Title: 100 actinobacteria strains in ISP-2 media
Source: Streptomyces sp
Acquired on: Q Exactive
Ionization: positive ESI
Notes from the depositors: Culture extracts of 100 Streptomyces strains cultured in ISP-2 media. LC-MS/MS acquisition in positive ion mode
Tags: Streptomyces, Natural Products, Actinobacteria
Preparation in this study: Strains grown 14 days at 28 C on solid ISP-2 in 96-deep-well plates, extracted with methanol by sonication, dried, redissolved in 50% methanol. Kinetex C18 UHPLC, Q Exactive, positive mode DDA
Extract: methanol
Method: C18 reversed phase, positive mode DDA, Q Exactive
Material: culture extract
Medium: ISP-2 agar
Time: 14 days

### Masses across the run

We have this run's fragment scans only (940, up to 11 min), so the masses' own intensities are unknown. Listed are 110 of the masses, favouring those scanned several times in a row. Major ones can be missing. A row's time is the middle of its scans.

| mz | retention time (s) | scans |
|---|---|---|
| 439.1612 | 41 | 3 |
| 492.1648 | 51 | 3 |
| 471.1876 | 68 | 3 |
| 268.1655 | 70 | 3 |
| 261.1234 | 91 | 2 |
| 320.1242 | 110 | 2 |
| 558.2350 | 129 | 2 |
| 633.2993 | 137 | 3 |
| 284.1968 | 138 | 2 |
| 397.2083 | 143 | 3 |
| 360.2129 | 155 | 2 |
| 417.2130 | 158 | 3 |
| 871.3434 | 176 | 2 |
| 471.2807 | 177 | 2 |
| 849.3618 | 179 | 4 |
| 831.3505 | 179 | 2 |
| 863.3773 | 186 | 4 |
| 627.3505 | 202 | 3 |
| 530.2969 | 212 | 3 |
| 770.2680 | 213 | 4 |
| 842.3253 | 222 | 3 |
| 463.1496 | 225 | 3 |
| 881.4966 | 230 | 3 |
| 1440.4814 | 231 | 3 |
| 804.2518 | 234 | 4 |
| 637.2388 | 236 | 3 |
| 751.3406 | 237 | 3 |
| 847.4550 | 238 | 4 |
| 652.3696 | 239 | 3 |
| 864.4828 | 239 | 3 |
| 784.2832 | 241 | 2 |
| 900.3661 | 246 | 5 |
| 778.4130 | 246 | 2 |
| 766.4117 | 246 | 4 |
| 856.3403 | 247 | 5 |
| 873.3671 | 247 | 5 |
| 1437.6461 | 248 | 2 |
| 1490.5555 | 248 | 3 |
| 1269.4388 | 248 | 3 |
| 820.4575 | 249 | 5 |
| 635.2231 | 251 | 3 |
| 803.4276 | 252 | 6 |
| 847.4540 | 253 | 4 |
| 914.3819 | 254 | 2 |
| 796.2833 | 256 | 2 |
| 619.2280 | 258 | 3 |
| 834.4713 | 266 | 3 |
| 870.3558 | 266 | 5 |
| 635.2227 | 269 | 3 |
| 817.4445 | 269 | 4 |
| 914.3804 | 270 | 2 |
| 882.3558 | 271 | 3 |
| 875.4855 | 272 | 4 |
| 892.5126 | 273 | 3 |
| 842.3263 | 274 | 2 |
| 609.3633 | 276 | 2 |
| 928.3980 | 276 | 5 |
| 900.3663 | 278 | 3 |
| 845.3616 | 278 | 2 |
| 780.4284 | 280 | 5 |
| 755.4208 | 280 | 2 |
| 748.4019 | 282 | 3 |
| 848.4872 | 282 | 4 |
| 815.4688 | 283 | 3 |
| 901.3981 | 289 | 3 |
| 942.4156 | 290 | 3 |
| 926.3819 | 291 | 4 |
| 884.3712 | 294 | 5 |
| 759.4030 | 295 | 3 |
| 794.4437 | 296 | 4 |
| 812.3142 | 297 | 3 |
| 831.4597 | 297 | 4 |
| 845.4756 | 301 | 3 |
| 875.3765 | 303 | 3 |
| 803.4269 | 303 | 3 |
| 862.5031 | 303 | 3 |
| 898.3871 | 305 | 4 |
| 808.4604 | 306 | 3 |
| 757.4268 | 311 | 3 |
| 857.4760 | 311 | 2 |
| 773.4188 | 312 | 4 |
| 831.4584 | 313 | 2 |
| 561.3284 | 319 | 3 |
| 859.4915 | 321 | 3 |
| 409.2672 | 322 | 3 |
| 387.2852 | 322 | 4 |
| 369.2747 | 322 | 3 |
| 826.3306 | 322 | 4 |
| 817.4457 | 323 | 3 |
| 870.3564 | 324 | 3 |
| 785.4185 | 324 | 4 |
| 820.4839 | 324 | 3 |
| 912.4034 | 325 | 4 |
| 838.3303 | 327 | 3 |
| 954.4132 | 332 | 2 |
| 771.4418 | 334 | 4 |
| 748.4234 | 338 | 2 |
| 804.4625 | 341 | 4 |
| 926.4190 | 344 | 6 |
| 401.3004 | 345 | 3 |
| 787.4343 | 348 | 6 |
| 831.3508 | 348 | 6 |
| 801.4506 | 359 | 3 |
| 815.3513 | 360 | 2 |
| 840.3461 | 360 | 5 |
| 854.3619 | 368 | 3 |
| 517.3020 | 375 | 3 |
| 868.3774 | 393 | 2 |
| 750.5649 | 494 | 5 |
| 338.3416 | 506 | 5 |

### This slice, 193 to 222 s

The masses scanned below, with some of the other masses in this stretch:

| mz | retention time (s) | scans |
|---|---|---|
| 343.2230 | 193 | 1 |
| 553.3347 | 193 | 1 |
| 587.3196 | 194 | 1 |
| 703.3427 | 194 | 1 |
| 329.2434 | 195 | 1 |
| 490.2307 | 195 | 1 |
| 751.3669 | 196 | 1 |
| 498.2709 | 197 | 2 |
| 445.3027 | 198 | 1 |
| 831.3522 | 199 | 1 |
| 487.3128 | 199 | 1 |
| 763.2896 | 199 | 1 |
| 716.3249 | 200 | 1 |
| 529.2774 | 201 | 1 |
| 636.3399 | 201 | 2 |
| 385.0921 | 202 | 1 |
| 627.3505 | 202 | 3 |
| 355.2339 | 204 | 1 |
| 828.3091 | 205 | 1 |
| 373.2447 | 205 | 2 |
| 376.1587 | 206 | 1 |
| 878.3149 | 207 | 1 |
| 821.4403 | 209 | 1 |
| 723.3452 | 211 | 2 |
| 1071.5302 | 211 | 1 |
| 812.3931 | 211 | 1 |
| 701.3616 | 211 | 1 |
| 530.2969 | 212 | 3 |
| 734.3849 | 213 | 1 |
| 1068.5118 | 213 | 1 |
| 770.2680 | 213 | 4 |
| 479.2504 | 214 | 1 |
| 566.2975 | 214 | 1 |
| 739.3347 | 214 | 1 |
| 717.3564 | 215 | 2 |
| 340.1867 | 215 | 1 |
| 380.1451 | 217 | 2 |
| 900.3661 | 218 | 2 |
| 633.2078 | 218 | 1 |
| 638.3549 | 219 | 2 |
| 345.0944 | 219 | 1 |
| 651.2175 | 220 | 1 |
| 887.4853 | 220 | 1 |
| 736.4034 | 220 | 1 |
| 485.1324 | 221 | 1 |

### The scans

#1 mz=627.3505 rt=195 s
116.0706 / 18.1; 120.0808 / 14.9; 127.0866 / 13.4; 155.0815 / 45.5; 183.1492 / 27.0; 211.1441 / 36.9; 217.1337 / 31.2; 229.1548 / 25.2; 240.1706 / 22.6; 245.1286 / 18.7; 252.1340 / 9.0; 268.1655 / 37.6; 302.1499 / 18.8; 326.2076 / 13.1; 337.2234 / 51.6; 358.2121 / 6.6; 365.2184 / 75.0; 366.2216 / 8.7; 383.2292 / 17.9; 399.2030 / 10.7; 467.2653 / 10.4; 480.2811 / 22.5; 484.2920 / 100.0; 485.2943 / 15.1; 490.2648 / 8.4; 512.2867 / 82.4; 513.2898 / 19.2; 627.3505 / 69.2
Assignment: Likely formula C32H46N6O7 ([M+H]+, ion C32H47N6O7+). Class: Polypeptides.
Ranked candidates for C32H46N6O7 [M+H]+: CCC(C)C(NC(=O)C1CCCN1C(=O)CNC(=O)C1CCCN1C(=O)C(N)Cc1ccccc1)C(=O)N1CCCC1C(=O)O (in silico): 0.07; CC(C)CC(NC(=O)C1CCCN1C(=O)CNC(=O)C1CCCN1C(=O)C(N)Cc1ccccc1)C(=O)N1CCCC1C(=O)O (in silico): 0.05; not listed: 0.88
Annotated peaks: 116.0706: C5H10NO2+; 120.0808: C8H10N+; 127.0866: C6H11N2O+; 155.0815: C7H11N2O2+; 183.1492: C10H19N2O+; 211.1441: C11H19N2O2+; 217.1337: C13H17N2O+; 229.1548: C11H21N2O3+; 240.1706: C12H22N3O2+; 245.1286: C14H17N2O2+; 252.1340: C12H18N3O3+; 268.1655: C13H22N3O3+; 302.1499: C16H20N3O3+; 326.2076: C16H28N3O4+; 358.2121: C20H28N3O3+; 365.2184: C18H29N4O4+; 383.2292: C18H31N4O5+; 399.2030: C21H27N4O4+; 467.2653: C26H35N4O4+ loss of C6H12N2O3; 480.2811: C23H38N5O6+ loss of C9H9NO; 484.2920: C26H38N5O4+ loss of C6H9NO3; 490.2648: C24H36N5O6+ loss of C8H11NO; 512.2867: C27H38N5O5+ loss of C5H9NO2; 627.3505: precursor

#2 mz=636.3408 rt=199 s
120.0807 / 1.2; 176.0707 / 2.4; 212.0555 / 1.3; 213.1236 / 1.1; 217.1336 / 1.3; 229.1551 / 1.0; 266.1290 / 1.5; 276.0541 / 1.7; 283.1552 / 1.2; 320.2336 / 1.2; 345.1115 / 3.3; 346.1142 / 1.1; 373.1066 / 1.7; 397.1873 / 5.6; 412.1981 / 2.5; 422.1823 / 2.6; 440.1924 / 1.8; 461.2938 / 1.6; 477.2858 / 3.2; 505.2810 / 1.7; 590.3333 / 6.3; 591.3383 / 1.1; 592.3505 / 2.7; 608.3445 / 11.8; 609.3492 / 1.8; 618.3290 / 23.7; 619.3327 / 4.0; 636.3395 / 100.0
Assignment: Best ion formula, uncertain: C34H46N5O7+.
Annotated peaks: 120.0807: C8H10N+; 176.0707: C10H10NO2+; 213.1236: C10H17N2O3+; 217.1336: C13H17N2O+; 229.1551: C11H21N2O3+; 266.1290: C16H16N3O+; 320.2336: C18H30N3O2+; 345.1115: C22H17O4+; 373.1066: C23H17O5+; 397.1873: C21H25N4O4+; 412.1981: C21H26N5O4+; 422.1823: C22H24N5O4+; 440.1924: C22H26N5O5+ loss of C12H20O2; 461.2938: C33H37N2+; 505.2810: C29H37N4O4+ loss of C5H9NO3; 590.3333: C33H44N5O5+ loss of CH2O2; 592.3505: C33H46N5O5+ loss of CO2; 608.3445: C33H46N5O6+ loss of CO; 618.3290: C34H44N5O6+ loss of H2O; 636.3395: precursor

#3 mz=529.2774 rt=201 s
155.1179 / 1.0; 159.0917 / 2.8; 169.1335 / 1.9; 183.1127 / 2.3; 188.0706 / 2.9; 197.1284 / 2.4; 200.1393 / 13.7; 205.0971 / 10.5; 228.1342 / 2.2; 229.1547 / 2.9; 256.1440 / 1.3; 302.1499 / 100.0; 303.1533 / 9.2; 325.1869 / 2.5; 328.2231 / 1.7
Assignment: Likely formula C26H36N6O6 ([M+H]+, ion C26H37N6O6+).
Ranked candidates for C26H36N6O6 [M+H]+: CCC(C)C(NC(=O)C(N)CC(N)=O)C(=O)N1CCCC1C(=O)NC(Cc1c[nH]c2ccccc12)C(=O)O (in silico): 0.14; CC(C)CC(NC(=O)C(N)CC(N)=O)C(=O)N1CCCC1C(=O)NC(Cc1c[nH]c2ccccc12)C(=O)O (in silico): 0.04; not listed: 0.82
Annotated peaks: 200.1393: C9H18N3O2+; 205.0971: C11H13N2O2+; 302.1499: C16H20N3O3+

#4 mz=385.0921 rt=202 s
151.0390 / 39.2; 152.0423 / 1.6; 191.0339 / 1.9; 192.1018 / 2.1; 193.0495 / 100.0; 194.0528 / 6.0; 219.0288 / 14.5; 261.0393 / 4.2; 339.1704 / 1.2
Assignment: Composition C20H17O8+; not identified further. Class: Benzene and substituted derivatives.
Annotated peaks: 151.0390: C8H7O3+; 193.0495: C10H9O4+ loss of C10H8O4; 219.0288: C11H7O5+ loss of C9H10O3; 261.0393: C13H9O6+ loss of C7H8O2

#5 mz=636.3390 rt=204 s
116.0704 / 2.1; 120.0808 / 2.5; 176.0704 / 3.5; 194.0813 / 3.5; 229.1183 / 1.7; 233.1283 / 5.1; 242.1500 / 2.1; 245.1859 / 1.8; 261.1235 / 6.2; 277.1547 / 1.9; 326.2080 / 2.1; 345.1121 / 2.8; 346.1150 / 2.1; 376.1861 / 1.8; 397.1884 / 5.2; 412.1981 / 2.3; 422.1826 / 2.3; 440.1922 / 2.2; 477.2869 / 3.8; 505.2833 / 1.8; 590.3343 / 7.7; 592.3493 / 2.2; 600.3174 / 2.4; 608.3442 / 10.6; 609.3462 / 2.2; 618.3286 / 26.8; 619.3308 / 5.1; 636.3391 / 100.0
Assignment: Best ion formula, uncertain: C34H46N5O7+.
Annotated peaks: 116.0704: C5H10NO2+; 120.0808: C8H10N+; 176.0704: C10H10NO2+; 194.0813: C10H12NO3+; 229.1183: C10H17N2O4+; 233.1283: C13H17N2O2+; 242.1500: C11H20N3O3+; 245.1859: C12H25N2O3+; 261.1235: C14H17N2O3+; 277.1547: C15H21N2O3+; 326.2080: C16H28N3O4+; 346.1150: C15H16N5O5+; 376.1861: C19H26N3O5+; 412.1981: C21H26N5O4+; 422.1826: C22H24N5O4+; 440.1922: C22H26N5O5+ loss of C12H20O2; 590.3343: C33H44N5O5+ loss of CH2O2; 592.3493: C33H46N5O5+ loss of CO2; 600.3174: C34H42N5O5+ loss of 2 H2O; 608.3442: C33H46N5O6+ loss of CO; 618.3286: C34H44N5O6+ loss of H2O; 636.3391: precursor

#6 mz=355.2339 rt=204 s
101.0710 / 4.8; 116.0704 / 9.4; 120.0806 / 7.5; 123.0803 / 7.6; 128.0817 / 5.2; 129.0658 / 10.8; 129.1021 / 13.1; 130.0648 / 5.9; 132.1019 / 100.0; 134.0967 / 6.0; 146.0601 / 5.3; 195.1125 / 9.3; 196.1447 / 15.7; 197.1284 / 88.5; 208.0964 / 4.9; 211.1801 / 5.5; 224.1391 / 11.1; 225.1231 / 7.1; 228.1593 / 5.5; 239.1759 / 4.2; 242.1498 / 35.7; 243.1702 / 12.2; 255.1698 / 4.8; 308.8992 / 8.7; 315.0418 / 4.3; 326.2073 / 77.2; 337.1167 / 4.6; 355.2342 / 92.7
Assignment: Composition C17H31N4O4+; not identified further.
Annotated peaks: 101.0710: C4H9N2O+; 116.0704: C5H10NO2+; 120.0806: C8H10N+; 123.0803: C8H11O+; 128.0817: C5H10N3O+; 129.0658: C5H9N2O2+; 129.1021: C6H13N2O+; 130.0648: C9H8N+; 132.1019: C6H14NO2+; 134.0967: C9H12N+; 146.0601: C9H8NO+; 195.1125: C10H15N2O2+ loss of C7H16N2O2; 196.1447: C10H18N3O+ loss of C7H13NO3; 197.1284: C10H17N2O2+ loss of C7H14N2O2; 208.0964: C11H14NO3+ loss of C6H17N3O; 211.1801: C12H23N2O+ loss of C5H8N2O3; 224.1391: C11H18N3O2+ loss of C6H13NO2; 225.1231: C11H17N2O3+ loss of C6H14N2O; 228.1593: C12H22NO3+ loss of C5H9N3O; 239.1759: C13H23N2O2+ loss of C4H8N2O2; 242.1498: C11H20N3O3+ loss of C6H11NO; 243.1702: C12H23N2O3+ loss of C5H8N2O; 255.1698: C13H23N2O3+ loss of C4H8N2O; 326.2073: C16H28N3O4+ loss of CH3N; 355.2342: precursor

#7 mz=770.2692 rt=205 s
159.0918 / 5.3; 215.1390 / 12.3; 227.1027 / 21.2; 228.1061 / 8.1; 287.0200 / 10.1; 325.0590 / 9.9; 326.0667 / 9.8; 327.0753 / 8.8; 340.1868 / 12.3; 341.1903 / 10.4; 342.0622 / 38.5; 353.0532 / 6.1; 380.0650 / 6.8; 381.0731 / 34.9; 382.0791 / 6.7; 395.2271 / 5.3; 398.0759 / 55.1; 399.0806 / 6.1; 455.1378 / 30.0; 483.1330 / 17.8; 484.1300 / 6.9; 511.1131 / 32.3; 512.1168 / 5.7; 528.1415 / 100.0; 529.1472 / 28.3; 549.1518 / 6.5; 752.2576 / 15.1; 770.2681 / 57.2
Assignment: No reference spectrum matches. No confident formula. Losses from the precursor: H2O to 752.2576. Low-mass fragments fit 159.0918 C10H11N2+.

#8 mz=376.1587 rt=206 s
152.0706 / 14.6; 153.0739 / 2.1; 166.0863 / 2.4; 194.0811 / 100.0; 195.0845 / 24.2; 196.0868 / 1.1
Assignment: [M+H]+ of C20H25NO4S; best candidate, uncertain: CCOC(=O)C1=C(C)NC(C)=C(C(=O)OCCSc2ccccc2)C1C.
Ranked candidates for C20H25NO4S [M+H]+: CCOC(=O)C1=C(C)NC(C)=C(C(=O)OCCSc2ccccc2)C1C: 0.60; not listed: 0.40
Annotated peaks: 152.0706: C8H10NO2+; 194.0811: C10H12NO3+ loss of C10H14OS

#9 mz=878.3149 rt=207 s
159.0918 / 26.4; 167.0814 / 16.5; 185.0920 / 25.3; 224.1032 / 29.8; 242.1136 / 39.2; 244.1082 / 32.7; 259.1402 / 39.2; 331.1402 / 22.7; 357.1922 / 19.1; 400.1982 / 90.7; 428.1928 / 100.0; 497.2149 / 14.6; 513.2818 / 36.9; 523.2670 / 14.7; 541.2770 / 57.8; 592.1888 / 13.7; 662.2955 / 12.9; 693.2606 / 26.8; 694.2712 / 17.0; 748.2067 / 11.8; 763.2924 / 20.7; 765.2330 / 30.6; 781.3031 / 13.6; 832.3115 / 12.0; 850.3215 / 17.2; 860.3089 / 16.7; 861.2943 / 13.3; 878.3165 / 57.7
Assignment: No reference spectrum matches. No confident formula. Losses from the precursor: CO to 850.3215, CH2O2 to 832.3115. Low-mass fragments fit 159.0918 C10H11N2+. Possible markers: 159.0918 (tryptophan immonium).

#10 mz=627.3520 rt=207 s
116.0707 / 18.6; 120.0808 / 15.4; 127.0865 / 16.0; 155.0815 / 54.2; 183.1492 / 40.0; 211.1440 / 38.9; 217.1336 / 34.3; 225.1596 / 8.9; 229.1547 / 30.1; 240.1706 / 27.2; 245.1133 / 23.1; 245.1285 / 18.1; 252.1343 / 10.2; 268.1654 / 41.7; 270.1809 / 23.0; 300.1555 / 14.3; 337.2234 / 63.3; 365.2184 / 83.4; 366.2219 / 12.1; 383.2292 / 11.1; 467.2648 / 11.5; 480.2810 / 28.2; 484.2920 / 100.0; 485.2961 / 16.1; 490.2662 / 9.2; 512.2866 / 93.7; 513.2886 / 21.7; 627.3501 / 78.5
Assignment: Likely formula C32H46N6O7 ([M+H]+, ion C32H47N6O7+). Class: Polypeptides.
Ranked candidates for C32H46N6O7 [M+H]+: CCC(C)C(NC(=O)C1CCCN1C(=O)CNC(=O)C1CCCN1C(=O)C(N)Cc1ccccc1)C(=O)N1CCCC1C(=O)O (in silico): 0.07; CC(C)CC(NC(=O)C1CCCN1C(=O)CNC(=O)C1CCCN1C(=O)C(N)Cc1ccccc1)C(=O)N1CCCC1C(=O)O (in silico): 0.05; not listed: 0.88
Annotated peaks: 116.0707: C5H10NO2+; 120.0808: C8H10N+; 127.0865: C6H11N2O+; 155.0815: C7H11N2O2+; 183.1492: C10H19N2O+; 211.1440: C11H19N2O2+; 217.1336: C13H17N2O+; 225.1596: C12H21N2O2+; 229.1547: C11H21N2O3+; 240.1706: C12H22N3O2+; 245.1285: C14H17N2O2+; 252.1343: C12H18N3O3+; 268.1654: C13H22N3O3+; 270.1809: C13H24N3O3+; 300.1555: C13H22N3O5+; 365.2184: C18H29N4O4+; 383.2292: C18H31N4O5+; 467.2648: C26H35N4O4+ loss of C6H12N2O3; 480.2810: C23H38N5O6+ loss of C9H9NO; 484.2920: C26H38N5O4+ loss of C6H9NO3; 490.2662: C24H36N5O6+ loss of C8H11NO; 512.2866: C27H38N5O5+ loss of C5H9NO2; 627.3501: precursor

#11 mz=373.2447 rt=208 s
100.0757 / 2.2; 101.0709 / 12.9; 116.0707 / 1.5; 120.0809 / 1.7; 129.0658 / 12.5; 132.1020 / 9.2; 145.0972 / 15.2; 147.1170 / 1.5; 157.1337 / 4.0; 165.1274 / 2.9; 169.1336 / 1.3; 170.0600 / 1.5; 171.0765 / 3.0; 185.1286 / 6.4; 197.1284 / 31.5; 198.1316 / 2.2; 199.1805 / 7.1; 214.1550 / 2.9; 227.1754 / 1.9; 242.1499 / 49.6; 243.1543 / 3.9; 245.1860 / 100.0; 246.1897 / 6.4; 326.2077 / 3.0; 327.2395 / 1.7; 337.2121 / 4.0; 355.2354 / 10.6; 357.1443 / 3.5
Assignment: Likely formula C17H32N4O5 ([M+H]+, ion C17H33N4O5+).
Annotated peaks: 101.0709: C4H9N2O+; 129.0658: C5H9N2O2+; 132.1020: C6H14NO2+; 145.0972: C6H13N2O2+; 185.1286: C9H17N2O2+ loss of C8H16N2O3; 197.1284: C10H17N2O2+ loss of C7H16N2O3; 199.1805: C11H23N2O+ loss of C6H10N2O4; 242.1499: C11H20N3O3+ loss of C6H13NO2; 245.1860: C12H25N2O3+ loss of C5H8N2O2; 355.2354: C17H31N4O4+ loss of H2O

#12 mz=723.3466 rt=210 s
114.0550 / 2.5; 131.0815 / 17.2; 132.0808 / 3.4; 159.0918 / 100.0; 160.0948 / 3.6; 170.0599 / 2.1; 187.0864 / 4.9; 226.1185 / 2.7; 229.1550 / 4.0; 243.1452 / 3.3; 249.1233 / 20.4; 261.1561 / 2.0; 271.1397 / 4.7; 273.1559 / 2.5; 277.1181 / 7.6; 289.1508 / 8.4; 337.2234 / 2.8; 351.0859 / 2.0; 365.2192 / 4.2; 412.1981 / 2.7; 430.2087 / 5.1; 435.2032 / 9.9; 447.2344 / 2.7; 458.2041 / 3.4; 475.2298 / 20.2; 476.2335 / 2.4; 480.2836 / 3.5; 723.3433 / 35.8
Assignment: Likely formula C35H46N8O9 ([M+H]+, ion C35H47N8O9+).
Annotated peaks: 131.0815: C5H11N2O2+; 159.0918: C10H11N2+; 187.0864: C11H11N2O+; 249.1233: C13H17N2O3+; 475.2298: C22H31N6O6+; 723.3433: precursor

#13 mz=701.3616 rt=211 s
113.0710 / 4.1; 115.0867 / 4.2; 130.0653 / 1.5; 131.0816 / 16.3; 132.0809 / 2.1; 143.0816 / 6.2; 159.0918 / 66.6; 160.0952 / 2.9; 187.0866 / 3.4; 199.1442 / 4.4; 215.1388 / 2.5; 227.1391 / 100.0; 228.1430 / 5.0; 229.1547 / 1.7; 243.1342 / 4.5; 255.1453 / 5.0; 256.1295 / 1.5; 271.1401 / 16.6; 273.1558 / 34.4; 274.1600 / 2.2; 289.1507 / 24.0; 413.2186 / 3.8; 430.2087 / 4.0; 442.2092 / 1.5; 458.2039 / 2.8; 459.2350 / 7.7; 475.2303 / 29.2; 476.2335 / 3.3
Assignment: Best ion formula, uncertain: C33H49N8O9+.
Annotated peaks: 113.0710: C5H9N2O+; 115.0867: C5H11N2O+; 131.0816: C5H11N2O2+; 143.0816: C6H11N2O2+; 159.0918: C10H11N2+; 199.1442: C10H19N2O2+; 227.1391: C11H19N2O3+

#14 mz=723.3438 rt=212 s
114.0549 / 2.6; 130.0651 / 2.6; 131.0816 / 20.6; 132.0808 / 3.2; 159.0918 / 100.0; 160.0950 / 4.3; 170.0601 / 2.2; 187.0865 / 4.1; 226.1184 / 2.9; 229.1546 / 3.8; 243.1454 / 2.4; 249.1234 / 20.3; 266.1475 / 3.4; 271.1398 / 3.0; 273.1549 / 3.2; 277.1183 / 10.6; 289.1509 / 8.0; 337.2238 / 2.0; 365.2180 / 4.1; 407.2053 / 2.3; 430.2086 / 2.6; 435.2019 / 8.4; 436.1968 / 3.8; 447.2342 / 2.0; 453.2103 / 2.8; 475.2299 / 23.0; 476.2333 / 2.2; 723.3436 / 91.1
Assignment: Likely formula C35H46N8O9 ([M+H]+, ion C35H47N8O9+).
Annotated peaks: 131.0816: C5H11N2O2+; 159.0918: C10H11N2+; 187.0865: C11H11N2O+; 249.1234: C13H17N2O3+; 475.2299: C22H31N6O6+; 723.3436: precursor

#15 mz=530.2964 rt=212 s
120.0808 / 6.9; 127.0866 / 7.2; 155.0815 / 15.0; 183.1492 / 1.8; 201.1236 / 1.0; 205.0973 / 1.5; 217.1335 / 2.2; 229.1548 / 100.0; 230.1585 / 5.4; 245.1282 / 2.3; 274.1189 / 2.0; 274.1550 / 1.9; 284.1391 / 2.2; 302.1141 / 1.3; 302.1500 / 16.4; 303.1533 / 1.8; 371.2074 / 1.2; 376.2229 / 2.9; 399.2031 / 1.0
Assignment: Likely formula C27H39N5O6 ([M+H]+, ion C27H40N5O6+). Class: Polypeptides.
Ranked candidates for C27H39N5O6 [M+H]+: CCC(C)C(NC(=O)C1CCCN1C(=O)C(Cc1ccccc1)NC(=O)C1CCCN1C(=O)CN)C(=O)O: 0.45; CC(C)CC(NC(=O)C1CCCN1C(=O)C(Cc1ccccc1)NC(=O)C1CCCN1C(=O)CN)C(=O)O: 0.14; not listed: 0.41
Annotated peaks: 120.0808: C8H10N+; 127.0866: C6H11N2O+; 155.0815: C7H11N2O2+; 229.1548: C11H21N2O3+; 302.1500: C16H20N3O3+

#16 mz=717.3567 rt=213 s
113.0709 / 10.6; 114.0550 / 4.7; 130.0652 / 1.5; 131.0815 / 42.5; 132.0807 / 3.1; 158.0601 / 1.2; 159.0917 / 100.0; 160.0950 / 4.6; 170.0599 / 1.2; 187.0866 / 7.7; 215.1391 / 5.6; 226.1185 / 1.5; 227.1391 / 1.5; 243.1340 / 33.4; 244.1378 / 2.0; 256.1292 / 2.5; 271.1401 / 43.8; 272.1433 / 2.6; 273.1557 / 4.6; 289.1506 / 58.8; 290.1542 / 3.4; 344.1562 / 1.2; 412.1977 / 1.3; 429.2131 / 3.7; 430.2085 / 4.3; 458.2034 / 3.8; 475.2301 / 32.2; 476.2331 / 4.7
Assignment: Likely formula C33H48N8O10 ([M+H]+, ion C33H49N8O10+).
Annotated peaks: 113.0709: C5H9N2O+; 114.0550: C5H8NO2+; 131.0815: C5H11N2O2+; 159.0917: C10H11N2+; 187.0866: C11H11N2O+; 215.1391: C10H19N2O3+

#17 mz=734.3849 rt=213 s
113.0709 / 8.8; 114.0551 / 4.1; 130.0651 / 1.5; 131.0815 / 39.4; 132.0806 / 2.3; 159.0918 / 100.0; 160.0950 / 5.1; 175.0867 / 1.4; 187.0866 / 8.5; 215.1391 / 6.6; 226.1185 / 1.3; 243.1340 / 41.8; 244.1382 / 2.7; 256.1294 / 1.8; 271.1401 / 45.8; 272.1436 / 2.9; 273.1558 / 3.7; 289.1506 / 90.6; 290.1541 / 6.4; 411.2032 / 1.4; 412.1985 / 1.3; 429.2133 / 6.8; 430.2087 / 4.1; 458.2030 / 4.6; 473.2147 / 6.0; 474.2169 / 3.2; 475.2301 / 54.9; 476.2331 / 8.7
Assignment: Elutes with scan 16, and the two masses fit one molecule, C33H48N8O10, as [M+H]+ there and [M+NH4]+ here. From this scan alone: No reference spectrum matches. No confident formula. Low-mass fragments fit 159.0918 C10H11N2+, 131.0815 C5H11N2O2+, 113.0709 C5H9N2O+. Possible markers: 159.0918 (tryptophan immonium).

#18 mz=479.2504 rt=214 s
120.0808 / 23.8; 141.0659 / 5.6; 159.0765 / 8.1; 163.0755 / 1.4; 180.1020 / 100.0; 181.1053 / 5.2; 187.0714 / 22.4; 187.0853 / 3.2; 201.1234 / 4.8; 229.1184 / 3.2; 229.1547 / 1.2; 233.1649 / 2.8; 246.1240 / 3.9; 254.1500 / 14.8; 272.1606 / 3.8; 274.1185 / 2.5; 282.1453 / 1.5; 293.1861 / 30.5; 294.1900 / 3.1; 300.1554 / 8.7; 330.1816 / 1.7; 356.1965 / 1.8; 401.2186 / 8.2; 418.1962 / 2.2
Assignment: Best ion formula, uncertain: C23H35N4O7+.
Ranked candidates for C23H34N4O7 [M+H]+: CCC(C)C(NC(=O)CNC(=O)CCC(N)C(=O)O)C(=O)NC(Cc1ccccc1)C(=O)OC (in silico): 0.09; COC(=O)C(Cc1ccccc1)NC(=O)C(CCCCCC(=O)NO)NC(=O)C(C)NC(C)=O: 0.06; not listed: 0.85
Annotated peaks: 120.0808: C8H10N+; 141.0659: C6H9N2O2+; 159.0765: C6H11N2O3+; 180.1020: C10H14NO2+; 187.0714: C7H11N2O4+; 201.1234: C9H17N2O3+; 254.1500: C12H20N3O3+; 293.1861: C16H25N2O3+ loss of C7H10N2O4; 300.1554: C13H22N3O5+ loss of C10H13NO2; 401.2186: C21H29N4O4+ loss of C2H6O3

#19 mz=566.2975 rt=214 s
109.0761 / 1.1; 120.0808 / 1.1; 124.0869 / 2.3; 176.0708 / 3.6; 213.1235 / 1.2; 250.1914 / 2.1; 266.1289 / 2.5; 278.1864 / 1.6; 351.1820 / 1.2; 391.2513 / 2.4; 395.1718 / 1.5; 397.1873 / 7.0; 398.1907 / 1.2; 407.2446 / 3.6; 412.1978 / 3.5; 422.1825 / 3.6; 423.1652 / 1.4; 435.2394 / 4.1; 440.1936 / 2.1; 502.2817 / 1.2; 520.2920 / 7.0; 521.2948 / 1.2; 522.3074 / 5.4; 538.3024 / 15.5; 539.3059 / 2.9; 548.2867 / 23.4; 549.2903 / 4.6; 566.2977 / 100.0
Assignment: Best ion formula, uncertain: C30H40N5O6+.
Annotated peaks: 109.0761: C6H9N2+; 120.0808: C8H10N+; 124.0869: C6H10N3+; 176.0708: C10H10NO2+; 213.1235: C10H17N2O3+; 250.1914: C14H24N3O+; 266.1289: C16H16N3O+; 278.1864: C15H24N3O2+; 395.1718: C21H23N4O4+ loss of C9H17NO2; 397.1873: C21H25N4O4+ loss of C9H15NO2; 412.1978: C21H26N5O4+ loss of C9H14O2; 422.1825: C22H24N5O4+ loss of C8H16O2; 423.1652: C22H23N4O5+ loss of C8H17NO; 435.2394: C25H31N4O3+ loss of C5H9NO3; 440.1936: C22H26N5O5+ loss of C8H14O; 502.2817: C29H36N5O3+ loss of CH2O2 + H2O; 520.2920: C29H38N5O4+ loss of CH2O2; 522.3074: C29H40N5O4+ loss of CO2; 538.3024: C29H40N5O5+ loss of CO; 548.2867: C30H38N5O5+ loss of H2O; 566.2977: precursor

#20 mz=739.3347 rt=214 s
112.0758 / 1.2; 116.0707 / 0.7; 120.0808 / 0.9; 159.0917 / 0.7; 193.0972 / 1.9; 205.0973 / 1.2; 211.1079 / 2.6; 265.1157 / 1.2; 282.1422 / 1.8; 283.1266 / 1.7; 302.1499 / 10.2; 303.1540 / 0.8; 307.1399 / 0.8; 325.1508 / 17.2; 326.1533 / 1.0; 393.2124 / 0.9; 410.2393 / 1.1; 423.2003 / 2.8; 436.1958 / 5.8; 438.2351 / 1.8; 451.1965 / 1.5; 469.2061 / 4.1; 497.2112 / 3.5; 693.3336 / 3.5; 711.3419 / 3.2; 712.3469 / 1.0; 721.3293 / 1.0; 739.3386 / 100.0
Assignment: Best ion formula, uncertain: C33H48N8NaO10+. This ion alone may not settle the call.
Annotated peaks: 112.0758: C6H10NO+; 116.0707: C5H10NO2+; 120.0808: C8H10N+; 159.0917: C10H11N2+; 193.0972: C10H13N2O2+; 205.0973: C11H13N2O2+; 211.1079: C10H15N2O3+; 693.3336: C32H46N8NaO8+ loss of CH2O2; 711.3419: C32H48N8NaO9+ loss of CO; 721.3293: C33H46N8NaO9+ loss of H2O; 739.3386: precursor

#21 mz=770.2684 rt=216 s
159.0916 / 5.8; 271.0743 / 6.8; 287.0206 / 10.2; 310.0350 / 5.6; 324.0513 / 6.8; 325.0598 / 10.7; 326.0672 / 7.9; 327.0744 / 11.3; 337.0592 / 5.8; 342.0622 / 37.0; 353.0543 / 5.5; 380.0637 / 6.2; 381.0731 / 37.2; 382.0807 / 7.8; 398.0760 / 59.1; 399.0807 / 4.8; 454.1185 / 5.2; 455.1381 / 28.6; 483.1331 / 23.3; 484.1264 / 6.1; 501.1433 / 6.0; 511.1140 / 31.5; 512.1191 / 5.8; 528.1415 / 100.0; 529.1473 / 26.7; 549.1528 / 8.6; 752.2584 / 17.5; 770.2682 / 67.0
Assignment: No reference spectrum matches. No confident formula. Losses from the precursor: H2O to 752.2584. Low-mass fragments fit 159.0916 C10H11N2+.

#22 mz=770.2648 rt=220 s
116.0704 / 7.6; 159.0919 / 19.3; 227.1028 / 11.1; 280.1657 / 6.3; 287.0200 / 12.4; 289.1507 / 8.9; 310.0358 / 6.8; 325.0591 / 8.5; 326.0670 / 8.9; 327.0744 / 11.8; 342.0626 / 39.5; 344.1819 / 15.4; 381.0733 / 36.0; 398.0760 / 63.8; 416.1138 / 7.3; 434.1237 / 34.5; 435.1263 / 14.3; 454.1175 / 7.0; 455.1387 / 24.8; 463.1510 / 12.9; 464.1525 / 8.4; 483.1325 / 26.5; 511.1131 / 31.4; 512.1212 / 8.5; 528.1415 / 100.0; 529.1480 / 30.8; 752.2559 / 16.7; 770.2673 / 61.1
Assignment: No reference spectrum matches. No confident formula. Losses from the precursor: H2O to 752.2559. Low-mass fragments fit 159.0919 C10H11N2+, 116.0704 C5H10NO2+. Possible markers: 159.0919 (tryptophan immonium).

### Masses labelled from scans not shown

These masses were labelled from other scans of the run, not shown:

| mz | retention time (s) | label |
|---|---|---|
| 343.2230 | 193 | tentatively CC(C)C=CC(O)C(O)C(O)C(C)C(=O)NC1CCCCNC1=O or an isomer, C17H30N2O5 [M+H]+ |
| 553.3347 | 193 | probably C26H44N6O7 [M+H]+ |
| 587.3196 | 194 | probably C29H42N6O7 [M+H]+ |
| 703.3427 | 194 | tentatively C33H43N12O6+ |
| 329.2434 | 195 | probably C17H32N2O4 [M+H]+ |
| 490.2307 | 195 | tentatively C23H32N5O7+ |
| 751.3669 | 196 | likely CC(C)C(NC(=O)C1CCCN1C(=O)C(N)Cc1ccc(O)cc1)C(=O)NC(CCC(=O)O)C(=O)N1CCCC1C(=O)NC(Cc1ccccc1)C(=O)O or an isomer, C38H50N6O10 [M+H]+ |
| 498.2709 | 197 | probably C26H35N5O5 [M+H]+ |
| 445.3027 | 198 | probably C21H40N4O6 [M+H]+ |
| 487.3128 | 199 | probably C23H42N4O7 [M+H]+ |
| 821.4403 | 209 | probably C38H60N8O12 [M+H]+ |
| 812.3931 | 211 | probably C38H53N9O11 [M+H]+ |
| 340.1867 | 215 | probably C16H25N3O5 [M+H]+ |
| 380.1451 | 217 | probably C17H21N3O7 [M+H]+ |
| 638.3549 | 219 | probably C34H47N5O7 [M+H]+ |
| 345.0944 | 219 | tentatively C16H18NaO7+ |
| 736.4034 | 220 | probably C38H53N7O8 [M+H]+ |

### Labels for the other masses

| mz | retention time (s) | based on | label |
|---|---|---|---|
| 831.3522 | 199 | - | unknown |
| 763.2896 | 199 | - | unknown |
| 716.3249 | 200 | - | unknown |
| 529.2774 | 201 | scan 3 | probably C26H36N6O6 [M+H]+ |
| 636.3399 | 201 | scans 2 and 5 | tentatively C34H46N5O7+ |
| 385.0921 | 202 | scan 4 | C20H17O8+ |
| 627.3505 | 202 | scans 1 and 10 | probably C32H46N6O7 [M+H]+ |
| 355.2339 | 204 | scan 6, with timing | probably [M+H-H2O]+ of the molecule that gives 373.2447 (C17H32N4O5) |
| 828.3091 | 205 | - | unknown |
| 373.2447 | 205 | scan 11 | probably C17H32N4O5 [M+H]+ |
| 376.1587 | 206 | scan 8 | tentatively CCOC(=O)C1=C(C)NC(C)=C(C(=O)OCCSc2ccccc2)C1C, C20H25NO4S [M+H]+ |
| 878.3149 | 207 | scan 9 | unknown |
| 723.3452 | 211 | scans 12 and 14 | probably C35H46N8O9 [M+H]+ |
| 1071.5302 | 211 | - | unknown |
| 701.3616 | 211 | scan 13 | tentatively C33H49N8O9+ |
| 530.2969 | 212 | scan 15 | probably C27H39N5O6 [M+H]+ |
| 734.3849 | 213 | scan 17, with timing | probably [M+NH4]+ of the molecule that gives 717.3564 (C33H48N8O10) |
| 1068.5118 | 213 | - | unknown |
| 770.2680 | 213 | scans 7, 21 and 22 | unknown |
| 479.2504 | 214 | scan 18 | tentatively C23H35N4O7+ |
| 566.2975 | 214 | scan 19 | tentatively C30H40N5O6+ |
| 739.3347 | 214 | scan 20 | tentatively C33H48N8NaO10+ |
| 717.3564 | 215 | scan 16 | probably C33H48N8O10 [M+H]+ |
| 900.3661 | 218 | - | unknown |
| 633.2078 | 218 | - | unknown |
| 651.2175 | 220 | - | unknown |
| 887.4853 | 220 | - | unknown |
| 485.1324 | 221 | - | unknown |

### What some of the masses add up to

- At 205 s, 2 masses probably come from one molecule, C17H32N4O5: 373.2447 [M+H]+ and 355.2339 [M+H-H2O]+.
- At 215 s, 2 masses probably come from one molecule, C33H48N8O10: 717.3564 [M+H]+ and 734.3849 [M+NH4]+.